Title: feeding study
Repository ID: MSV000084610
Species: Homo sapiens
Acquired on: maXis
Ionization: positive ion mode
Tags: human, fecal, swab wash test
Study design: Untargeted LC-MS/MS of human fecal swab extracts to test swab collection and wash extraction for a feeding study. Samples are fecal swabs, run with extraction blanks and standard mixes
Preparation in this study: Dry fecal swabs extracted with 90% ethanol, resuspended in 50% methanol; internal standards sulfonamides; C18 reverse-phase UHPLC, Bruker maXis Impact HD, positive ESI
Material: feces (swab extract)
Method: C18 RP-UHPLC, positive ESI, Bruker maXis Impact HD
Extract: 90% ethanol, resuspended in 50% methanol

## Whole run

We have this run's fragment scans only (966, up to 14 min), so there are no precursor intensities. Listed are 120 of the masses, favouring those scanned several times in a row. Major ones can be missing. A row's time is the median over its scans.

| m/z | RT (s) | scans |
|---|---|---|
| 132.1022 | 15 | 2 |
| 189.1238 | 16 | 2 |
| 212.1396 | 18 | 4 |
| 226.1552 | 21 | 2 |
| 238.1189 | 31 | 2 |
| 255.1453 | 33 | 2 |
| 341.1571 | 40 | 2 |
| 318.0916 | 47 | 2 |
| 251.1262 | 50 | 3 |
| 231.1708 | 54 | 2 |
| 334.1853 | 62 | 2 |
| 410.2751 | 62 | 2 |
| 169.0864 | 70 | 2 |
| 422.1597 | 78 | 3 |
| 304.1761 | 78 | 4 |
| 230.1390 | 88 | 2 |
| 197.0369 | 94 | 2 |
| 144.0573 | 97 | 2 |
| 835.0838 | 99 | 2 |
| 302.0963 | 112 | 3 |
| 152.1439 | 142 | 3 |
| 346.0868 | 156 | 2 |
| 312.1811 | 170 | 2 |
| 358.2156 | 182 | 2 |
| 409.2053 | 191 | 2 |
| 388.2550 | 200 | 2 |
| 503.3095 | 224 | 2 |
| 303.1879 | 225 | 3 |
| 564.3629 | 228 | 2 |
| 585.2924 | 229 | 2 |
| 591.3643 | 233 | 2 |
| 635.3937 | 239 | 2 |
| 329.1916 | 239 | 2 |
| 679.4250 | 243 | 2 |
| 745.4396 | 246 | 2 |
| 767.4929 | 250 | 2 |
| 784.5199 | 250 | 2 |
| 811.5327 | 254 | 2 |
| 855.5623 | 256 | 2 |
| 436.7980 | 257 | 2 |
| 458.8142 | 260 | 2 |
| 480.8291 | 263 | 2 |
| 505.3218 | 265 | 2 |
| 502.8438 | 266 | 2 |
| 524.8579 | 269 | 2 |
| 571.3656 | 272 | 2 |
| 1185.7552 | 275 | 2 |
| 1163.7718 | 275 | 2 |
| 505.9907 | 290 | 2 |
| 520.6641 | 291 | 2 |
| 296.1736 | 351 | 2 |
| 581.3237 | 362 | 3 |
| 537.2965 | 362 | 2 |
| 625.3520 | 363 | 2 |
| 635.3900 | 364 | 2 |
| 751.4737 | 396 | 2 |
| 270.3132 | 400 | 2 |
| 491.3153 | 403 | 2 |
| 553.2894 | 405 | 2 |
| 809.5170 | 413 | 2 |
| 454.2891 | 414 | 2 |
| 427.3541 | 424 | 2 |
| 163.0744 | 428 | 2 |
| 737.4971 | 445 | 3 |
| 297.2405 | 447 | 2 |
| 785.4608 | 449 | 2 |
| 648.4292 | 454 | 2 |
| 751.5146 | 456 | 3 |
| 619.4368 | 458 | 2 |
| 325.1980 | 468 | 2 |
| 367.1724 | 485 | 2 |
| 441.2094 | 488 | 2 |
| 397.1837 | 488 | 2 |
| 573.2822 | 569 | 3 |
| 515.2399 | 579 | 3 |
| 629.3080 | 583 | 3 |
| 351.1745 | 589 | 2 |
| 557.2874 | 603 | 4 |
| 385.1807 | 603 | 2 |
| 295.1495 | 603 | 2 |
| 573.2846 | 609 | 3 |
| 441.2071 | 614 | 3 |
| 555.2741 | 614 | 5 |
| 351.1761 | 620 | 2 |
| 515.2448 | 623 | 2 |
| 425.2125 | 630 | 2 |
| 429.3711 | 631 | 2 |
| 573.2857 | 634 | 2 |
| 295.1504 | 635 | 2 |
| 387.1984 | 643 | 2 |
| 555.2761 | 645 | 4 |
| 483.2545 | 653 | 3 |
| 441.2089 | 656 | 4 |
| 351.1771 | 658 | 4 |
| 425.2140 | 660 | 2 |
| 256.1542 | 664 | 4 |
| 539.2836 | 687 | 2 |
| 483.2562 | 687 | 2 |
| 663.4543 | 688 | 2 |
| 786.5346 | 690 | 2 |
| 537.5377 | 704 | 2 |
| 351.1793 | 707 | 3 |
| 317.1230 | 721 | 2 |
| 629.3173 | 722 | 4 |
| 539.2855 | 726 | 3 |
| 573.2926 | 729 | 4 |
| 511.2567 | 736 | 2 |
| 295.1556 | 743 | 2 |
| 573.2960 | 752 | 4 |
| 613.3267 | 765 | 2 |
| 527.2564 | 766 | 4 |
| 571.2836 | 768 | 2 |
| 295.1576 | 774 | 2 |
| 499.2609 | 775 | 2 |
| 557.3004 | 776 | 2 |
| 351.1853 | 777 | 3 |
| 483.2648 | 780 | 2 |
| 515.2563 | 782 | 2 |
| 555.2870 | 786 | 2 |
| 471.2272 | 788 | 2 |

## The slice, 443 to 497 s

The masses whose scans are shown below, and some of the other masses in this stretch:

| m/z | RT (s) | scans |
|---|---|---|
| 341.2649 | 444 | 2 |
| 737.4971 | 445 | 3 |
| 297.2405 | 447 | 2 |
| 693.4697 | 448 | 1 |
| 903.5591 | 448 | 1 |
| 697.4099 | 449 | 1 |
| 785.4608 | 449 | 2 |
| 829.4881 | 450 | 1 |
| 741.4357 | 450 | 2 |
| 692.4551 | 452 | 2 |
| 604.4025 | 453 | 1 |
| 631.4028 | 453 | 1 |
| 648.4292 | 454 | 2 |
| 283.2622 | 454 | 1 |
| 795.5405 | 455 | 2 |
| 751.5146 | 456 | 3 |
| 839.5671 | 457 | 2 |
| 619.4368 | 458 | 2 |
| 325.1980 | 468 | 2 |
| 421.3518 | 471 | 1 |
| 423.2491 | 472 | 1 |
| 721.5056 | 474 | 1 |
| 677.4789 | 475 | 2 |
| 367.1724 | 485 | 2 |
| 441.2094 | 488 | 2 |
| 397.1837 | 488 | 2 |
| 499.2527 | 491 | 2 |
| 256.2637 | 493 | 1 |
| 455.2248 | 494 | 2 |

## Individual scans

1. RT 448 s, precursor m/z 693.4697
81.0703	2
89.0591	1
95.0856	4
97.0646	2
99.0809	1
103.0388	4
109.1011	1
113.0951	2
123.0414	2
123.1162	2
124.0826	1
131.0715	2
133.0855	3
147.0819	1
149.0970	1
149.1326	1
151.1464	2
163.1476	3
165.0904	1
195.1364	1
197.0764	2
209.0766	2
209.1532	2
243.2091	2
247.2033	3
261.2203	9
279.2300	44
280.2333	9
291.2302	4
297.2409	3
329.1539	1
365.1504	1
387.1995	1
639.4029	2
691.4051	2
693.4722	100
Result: Ion formula probably C35H66NO12+. The selected precursor is its M+1 isotope peak.

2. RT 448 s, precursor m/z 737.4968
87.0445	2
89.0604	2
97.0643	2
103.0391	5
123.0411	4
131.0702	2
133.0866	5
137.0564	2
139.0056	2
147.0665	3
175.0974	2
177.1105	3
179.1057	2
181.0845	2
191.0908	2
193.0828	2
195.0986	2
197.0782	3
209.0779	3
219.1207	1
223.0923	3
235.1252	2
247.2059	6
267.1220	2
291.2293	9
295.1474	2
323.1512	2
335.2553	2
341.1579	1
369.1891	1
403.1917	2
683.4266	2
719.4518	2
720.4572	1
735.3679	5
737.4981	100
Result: Fragments with one fitting formula: 103.0391 C4H7O3+, 89.0604 C4H9O2+, 87.0445 C4H7O2+. Often a marker: 89.0604 (polyethylene glycol unit); isomers are possible.

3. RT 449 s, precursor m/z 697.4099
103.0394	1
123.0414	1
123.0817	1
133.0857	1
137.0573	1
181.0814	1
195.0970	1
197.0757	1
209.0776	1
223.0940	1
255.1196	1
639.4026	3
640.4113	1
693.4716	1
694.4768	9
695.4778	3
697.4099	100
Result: Ion formula C35H62NaO12+; adduct and structure open. Another ion of the same compound would help confirm this.

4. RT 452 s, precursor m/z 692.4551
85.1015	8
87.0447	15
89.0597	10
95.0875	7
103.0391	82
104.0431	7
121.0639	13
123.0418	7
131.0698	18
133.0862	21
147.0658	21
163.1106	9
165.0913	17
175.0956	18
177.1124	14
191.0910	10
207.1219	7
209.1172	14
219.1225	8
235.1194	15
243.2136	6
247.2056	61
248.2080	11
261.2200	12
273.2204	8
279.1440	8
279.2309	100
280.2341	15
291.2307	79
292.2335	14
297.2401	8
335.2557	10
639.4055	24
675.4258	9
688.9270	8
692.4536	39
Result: C35H66NO12+; most likely C35H62O12 as [M+NH4]+. No structure assigned.
Fragment ions: 692.4536: precursor | 639.4055: C35H59O10+ loss of 2 H2O + NH3 | 335.2557: C21H35O3+ | 297.2401: C18H33O3+ | 291.2307: C19H31O2+ | 279.2309: C18H31O2+ | 279.1440: C12H23O7+ | 273.2204: C19H29O+ | 261.2200: C18H29O+ | 247.2056: C17H27O+ | 243.2136: C18H27+ | 235.1194: C10H19O6+ | 219.1225: C10H19O5+ | 209.1172: C12H17O3+ | 207.1219: C9H19O5+ | 191.0910: C8H15O5+ | 177.1124: C8H17O4+ | 175.0956: C8H15O4+ | 165.0913: C10H13O2+ | 163.1106: C11H15O+ | 147.0658: C6H11O4+ | 133.0862: C6H13O3+ | 131.0698: C6H11O3+ | 121.0639: C8H9O+ | 103.0391: C4H7O3+ | 95.0875: C7H11+ | 89.0597: C4H9O2+ | 87.0447: C4H7O2+ | 85.1015: C6H13+
Chance of each structure for C35H62O12 [M+NH4]+: CCCCCCCCCc1ccc(OCCOCCOCCOCCOCCOCCOCCOCCOCCOCC(=O)O)cc1 (48%) | CCC(C)CCC(CC)c1ccc(OCCOCCOCCOCCOCCOCCOCCOCCOCCOCC(=O)O)cc1 (6%) | other (46%)

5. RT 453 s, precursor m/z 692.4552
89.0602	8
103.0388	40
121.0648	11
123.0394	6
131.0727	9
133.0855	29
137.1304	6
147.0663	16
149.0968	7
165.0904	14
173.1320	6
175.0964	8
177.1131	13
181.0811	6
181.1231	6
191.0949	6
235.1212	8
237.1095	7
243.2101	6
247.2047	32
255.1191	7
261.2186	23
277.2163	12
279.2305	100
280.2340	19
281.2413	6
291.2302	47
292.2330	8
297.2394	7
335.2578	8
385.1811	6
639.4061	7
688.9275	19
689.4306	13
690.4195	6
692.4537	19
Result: C35H66NO12+; most likely C35H62O12 as [M+NH4]+. No structure assigned. This scan alone may not settle the call.
Fragment ions: 692.4537: precursor | 639.4061: C35H59O10+ loss of 2 H2O + NH3 | 335.2578: C21H35O3+ | 291.2302: C19H31O2+ | 279.2305: C18H31O2+ | 277.2163: C18H29O2+ | 255.1191: C20H15+ | 247.2047: C17H27O+ | 243.2101: C18H27+ | 181.1231: C11H17O2+ | 177.1131: C8H17O4+ | 175.0964: C8H15O4+ | 173.1320: C13H17+ | 165.0904: C10H13O2+ | 149.0968: C10H13O+ | 147.0663: C6H11O4+ | 133.0855: C6H13O3+ | 121.0648: C8H9O+ | 103.0388: C4H7O3+ | 89.0602: C4H9O2+
Chance of each structure for C35H62O12 [M+NH4]+: CCCCCCCCCc1ccc(OCCOCCOCCOCCOCCOCCOCCOCCOCCOCC(=O)O)cc1 (43%) | CCC(C)CCC(CC)c1ccc(OCCOCCOCCOCCOCCOCCOCCOCCOCCOCC(=O)O)cc1 (5%) | other (52%)

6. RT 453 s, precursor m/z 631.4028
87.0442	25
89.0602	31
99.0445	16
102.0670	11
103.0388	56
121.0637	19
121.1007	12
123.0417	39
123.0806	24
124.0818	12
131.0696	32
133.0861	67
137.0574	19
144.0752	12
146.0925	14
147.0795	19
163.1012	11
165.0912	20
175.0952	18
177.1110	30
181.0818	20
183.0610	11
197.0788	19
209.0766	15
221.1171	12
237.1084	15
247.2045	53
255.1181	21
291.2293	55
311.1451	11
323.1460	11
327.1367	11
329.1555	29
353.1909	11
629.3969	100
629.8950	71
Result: Ion formula probably C33H59O11+. Another ion of the same compound would help confirm this.
Fragment ions: 329.1555: C23H21O2+ | 327.1367: C23H19O2+ | 323.1460: C24H19O+ | 311.1451: C23H19O+ | 255.1181: C20H15+ | 247.2045: C17H27O+ | 221.1171: C13H17O3+ | 177.1110: C8H17O4+ | 175.0952: C8H15O4+ | 165.0912: C10H13O2+ | 147.0795: C10H11O+ | 133.0861: C6H13O3+ | 131.0696: C6H11O3+ | 123.0806: C8H11O+ | 121.1007: C9H13+ | 121.0637: C8H9O+ | 103.0388: C4H7O3+ | 99.0445: C5H7O2+ | 89.0602: C4H9O2+ | 87.0442: C4H7O2+

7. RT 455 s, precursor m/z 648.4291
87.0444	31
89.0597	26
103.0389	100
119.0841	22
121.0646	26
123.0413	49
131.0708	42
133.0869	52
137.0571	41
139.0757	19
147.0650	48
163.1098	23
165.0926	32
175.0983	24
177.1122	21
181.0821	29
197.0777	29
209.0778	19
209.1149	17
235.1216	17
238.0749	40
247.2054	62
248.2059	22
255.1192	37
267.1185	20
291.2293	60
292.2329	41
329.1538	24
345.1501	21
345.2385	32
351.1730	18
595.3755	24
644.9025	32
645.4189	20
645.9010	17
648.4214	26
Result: C33H62NO11+; most likely C33H58O11 as [M+NH4]+. No structure assigned. This scan alone may not settle the call.
Fragment ions: 351.1730: C26H23O+ | 345.1501: C23H21O3+ | 329.1538: C23H21O2+ | 267.1185: C21H15+ | 255.1192: C20H15+ | 247.2054: C17H27O+ | 177.1122: C8H17O4+ | 175.0983: C8H15O4+ | 165.0926: C10H13O2+ | 147.0650: C6H11O4+ | 139.0757: C8H11O2+ | 133.0869: C6H13O3+ | 131.0708: C6H11O3+ | 121.0646: C8H9O+ | 119.0841: C9H11+ | 103.0389: C4H7O3+ | 89.0597: C4H9O2+ | 87.0444: C4H7O2+
Chance of each structure for C33H58O11 [M+NH4]+: CCCCCCCCCc1ccc(OCCOCCOCCOCCOCCOCCOCCOCCOCC(=O)O)cc1 (in silico) (9%) | CCC(C)CCC(CC)c1ccc(OCCOCCOCCOCCOCCOCCOCCOCCOCC(=O)O)cc1 (4%) | other (87%)

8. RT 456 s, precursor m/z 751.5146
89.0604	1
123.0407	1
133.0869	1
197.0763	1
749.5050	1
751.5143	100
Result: Ion formula probably C37H76NaO13+. Another ion of the same compound would help confirm this.
Fragment ions: 751.5143: precursor | 133.0869: C6H13O3+ | 89.0604: C4H9O2+

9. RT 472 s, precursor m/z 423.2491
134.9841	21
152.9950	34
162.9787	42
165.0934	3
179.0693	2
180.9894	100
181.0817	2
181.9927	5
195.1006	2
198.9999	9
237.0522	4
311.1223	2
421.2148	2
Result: C20H40O7P+; most likely C20H39O7P as [M+H]+. No structure assigned. Likely class: Organic phosphonic acids and derivatives.
Fragment ions: 237.0522: C8H14O6P+ | 198.9999: C4H8O7P+ | 180.9894: C4H6O6P+ | 162.9787: C4H4O5P+ | 152.9950: C3H6O5P+ | 134.9841: C3H4O4P+
Chance of each structure for C20H39O7P [M+H]+: dibutyl 2-dibutoxyphosphorylbutanedioate, CCCCOC(=O)CC(C(=O)OCCCC)P(=O)(OCCCC)OCCCC (58%) | other (42%)

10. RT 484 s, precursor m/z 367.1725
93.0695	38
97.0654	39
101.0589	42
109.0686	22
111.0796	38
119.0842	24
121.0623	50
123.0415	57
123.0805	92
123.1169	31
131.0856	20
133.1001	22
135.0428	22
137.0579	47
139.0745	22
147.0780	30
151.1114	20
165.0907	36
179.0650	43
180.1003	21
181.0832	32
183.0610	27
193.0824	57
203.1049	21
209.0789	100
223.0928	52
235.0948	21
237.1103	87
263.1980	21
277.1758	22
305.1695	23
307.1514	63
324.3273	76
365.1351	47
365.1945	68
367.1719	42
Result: Ion formula probably C19H23N6S+.
Fragment ions: 367.1719: precursor | 203.1049: C9H11N6+ | 193.0824: C10H13N2S+ | 179.0650: C9H11N2S+ | 133.1001: C10H13+ | 131.0856: C10H11+ | 123.1169: C9H15+ | 119.0842: C9H11+ | 93.0695: C7H9+

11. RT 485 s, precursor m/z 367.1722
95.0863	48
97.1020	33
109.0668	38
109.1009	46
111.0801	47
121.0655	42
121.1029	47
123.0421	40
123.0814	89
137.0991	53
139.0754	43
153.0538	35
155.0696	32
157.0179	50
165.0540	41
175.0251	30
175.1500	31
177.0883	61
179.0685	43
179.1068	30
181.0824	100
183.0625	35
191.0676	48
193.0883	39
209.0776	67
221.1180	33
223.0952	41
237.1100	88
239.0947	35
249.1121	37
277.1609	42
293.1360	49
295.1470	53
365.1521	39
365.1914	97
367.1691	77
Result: Ion formula probably C19H23N6S+. This scan alone may not settle the call.

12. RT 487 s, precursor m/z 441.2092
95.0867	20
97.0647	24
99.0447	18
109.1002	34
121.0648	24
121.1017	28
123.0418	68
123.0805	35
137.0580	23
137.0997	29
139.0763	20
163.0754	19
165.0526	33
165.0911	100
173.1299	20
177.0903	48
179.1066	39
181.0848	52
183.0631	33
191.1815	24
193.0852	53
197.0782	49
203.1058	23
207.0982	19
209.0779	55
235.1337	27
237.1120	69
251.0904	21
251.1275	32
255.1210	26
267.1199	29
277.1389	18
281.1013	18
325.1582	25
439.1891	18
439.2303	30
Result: C20H34NaO9+; most likely C20H34O9 as [M+Na]+. No structure assigned. This scan alone may not settle the call.
Fragment ions: 281.1013: C12H18NaO6+ | 277.1389: C14H22NaO4+ | 267.1199: C12H20NaO5+ | 251.0904: C11H16NaO5+ | 209.0779: C9H14NaO4+ | 207.0982: C10H16NaO3+ | 197.0782: C8H14NaO4+ | 191.1815: C14H23+ | 183.0631: C7H12NaO4+ | 165.0526: C7H10NaO3+ | 139.0763: C8H11O2+ | 137.0580: C6H10NaO2+ | 123.0805: C8H11O+ | 123.0418: C5H8NaO2+ | 121.1017: C9H13+ | 121.0648: C8H9O+ | 99.0447: C5H7O2+ | 97.0647: C6H9O+ | 95.0867: C7H11+

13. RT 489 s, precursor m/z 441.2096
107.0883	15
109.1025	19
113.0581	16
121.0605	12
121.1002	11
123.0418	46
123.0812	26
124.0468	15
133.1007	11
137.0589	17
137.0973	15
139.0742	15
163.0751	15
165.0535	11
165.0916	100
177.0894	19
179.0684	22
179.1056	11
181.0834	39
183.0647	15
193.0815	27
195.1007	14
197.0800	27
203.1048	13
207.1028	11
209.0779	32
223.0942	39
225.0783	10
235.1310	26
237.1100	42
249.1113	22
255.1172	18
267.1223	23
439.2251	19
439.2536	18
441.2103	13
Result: Ion formula probably C20H34NaO9+. This scan alone may not settle the call.
Fragment ions: 441.2103: precursor | 249.1113: C12H18NaO4+ | 237.1100: C11H18NaO4+ | 225.0783: C11H13O5+ | 223.0942: C10H16NaO4+ | 209.0779: C9H14NaO4+ | 207.1028: C12H15O3+ | 203.1048: C11H16NaO2+ | 181.0834: C8H14NaO3+ | 179.0684: C8H12NaO3+ | 177.0894: C9H14NaO2+ | 165.0916: C10H13O2+ | 137.0973: C9H13O+ | 123.0812: C8H11O+ | 123.0418: C5H8NaO2+ | 113.0581: C4H10NaO2+ | 109.1025: C8H13+

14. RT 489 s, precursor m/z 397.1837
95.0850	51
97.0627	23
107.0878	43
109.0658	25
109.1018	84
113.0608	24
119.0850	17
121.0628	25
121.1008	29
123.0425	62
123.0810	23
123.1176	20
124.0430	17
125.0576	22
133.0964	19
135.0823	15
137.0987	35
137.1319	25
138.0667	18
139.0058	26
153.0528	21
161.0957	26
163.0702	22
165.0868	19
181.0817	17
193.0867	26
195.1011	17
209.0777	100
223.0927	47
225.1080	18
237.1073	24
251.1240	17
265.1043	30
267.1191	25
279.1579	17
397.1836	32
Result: Neutral losses: C6H10O4 to 251.1240. Fragments with one fitting formula: 133.0964 C5H13N2O2+, 107.0878 C8H11+.

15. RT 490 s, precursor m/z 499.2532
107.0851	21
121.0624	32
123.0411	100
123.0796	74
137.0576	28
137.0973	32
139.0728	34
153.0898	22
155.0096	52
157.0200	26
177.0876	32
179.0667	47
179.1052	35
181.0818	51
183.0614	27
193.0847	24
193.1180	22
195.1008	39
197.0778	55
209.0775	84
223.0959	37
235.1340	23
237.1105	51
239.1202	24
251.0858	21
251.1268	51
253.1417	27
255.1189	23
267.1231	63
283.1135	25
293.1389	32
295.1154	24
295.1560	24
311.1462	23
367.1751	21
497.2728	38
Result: Candidate ion formulas, none certain: C23H40NaO10+, score 0.09.

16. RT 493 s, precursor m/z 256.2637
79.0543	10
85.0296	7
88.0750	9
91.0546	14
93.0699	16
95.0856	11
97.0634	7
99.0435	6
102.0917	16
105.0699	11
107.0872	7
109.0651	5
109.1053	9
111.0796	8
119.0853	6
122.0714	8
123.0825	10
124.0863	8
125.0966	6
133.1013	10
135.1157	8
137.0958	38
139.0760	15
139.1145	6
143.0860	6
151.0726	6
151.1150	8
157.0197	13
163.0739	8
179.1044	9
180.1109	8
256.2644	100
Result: Ion formula C16H34NO+; adduct and structure open. This scan alone may not settle the call.

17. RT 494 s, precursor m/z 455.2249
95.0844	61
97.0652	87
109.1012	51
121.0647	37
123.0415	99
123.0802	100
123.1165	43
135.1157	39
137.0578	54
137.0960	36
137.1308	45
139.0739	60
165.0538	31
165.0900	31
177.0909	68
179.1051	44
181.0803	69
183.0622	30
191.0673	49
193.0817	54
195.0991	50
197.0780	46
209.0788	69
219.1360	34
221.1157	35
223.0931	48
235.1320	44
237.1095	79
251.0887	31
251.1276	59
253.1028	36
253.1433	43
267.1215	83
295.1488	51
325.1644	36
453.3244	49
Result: C21H36NaO9+; most likely C21H36O9 as [M+Na]+. No structure assigned. This scan alone may not settle the call.
Fragment ions: 253.1028: C11H18NaO5+ | 251.0887: C11H16NaO5+ | 237.1095: C11H18NaO4+ | 223.0931: C10H16NaO4+ | 219.1360: C12H20NaO2+ | 209.0788: C9H14NaO4+ | 197.0780: C8H14NaO4+ | 195.0991: C9H16NaO3+ | 191.0673: C9H12NaO3+ | 183.0622: C7H12NaO4+ | 179.1051: C9H16NaO2+ | 139.0739: C6H12NaO2+ | 137.0578: C6H10NaO2+ | 123.0415: C5H8NaO2+ | 109.1012: C8H13+ | 97.0652: C6H9O+

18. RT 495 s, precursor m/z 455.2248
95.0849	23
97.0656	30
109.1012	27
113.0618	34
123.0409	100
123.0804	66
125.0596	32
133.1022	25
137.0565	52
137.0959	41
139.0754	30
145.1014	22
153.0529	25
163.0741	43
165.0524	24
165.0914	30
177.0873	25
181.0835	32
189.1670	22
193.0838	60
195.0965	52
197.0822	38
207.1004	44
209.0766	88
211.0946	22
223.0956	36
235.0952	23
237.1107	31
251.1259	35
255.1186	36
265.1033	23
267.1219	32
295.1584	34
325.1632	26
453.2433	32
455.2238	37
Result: C21H36NaO9+; most likely C21H36O9 as [M+Na]+. No structure assigned.
Fragment ions: 455.2238: precursor | 295.1584: C16H23O5+ | 265.1033: C12H18NaO5+ | 255.1186: C11H20NaO5+ | 211.0946: C9H16NaO4+ | 197.0822: C10H13O4+ | 193.0838: C9H14NaO3+ | 181.0835: C8H14NaO3+ | 177.0873: C9H14NaO2+ | 165.0914: C10H13O2+ | 165.0524: C7H10NaO3+ | 153.0529: C6H10NaO3+ | 145.1014: C11H13+ | 139.0754: C8H11O2+ | 137.0565: C6H10NaO2+ | 133.1022: C10H13+ | 123.0804: C8H11O+ | 123.0409: C5H8NaO2+ | 113.0618: C6H9O2+ | 109.1012: C8H13+ | 97.0656: C6H9O+

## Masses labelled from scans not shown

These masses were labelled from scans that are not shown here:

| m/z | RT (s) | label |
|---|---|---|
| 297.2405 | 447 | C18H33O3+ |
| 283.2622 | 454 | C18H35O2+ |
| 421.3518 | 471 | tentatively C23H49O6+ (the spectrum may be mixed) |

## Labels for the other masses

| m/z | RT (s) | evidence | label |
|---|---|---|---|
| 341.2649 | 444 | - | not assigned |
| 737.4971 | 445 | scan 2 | not assigned |
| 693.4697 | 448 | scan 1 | perhaps an isotope peak of C35H66NO12+ |
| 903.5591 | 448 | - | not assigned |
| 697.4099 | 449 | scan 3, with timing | probably [M+Na]+ of the molecule that gives 692.4551 (C35H62O12) |
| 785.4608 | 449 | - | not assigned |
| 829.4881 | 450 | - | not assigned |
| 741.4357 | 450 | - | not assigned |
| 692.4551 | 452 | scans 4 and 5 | probably C35H62O12 [M+NH4]+ |
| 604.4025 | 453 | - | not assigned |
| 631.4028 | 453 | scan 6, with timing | probably [M+H]+ of the molecule that gives 648.4292 (C33H58O11) |
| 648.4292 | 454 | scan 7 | probably C33H58O11 [M+NH4]+ |
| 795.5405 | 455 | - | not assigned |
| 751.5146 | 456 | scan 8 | tentatively C37H76NaO13+ |
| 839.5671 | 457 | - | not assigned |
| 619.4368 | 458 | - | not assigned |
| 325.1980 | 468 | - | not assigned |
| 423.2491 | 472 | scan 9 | probably C20H39O7P [M+H]+ |
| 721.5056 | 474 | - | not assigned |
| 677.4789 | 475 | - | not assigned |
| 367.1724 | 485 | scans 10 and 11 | tentatively C19H23N6S+ |
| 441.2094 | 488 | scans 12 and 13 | probably C20H34O9 [M+Na]+ |
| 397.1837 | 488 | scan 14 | not assigned |
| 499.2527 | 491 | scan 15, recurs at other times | not assigned (perhaps background, or a peak's tail) |
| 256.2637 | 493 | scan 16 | probably C16H34NO+ |
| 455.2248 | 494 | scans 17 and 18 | probably C21H36O9 [M+Na]+ |

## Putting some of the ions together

- At 452 s, 2 masses probably come from one molecule, C35H62O12: 692.4551 [M+NH4]+ and 697.4099 [M+Na]+.
- At 454 s, 2 masses probably come from one molecule, C33H58O11: 648.4292 [M+NH4]+ and 631.4028 [M+H]+.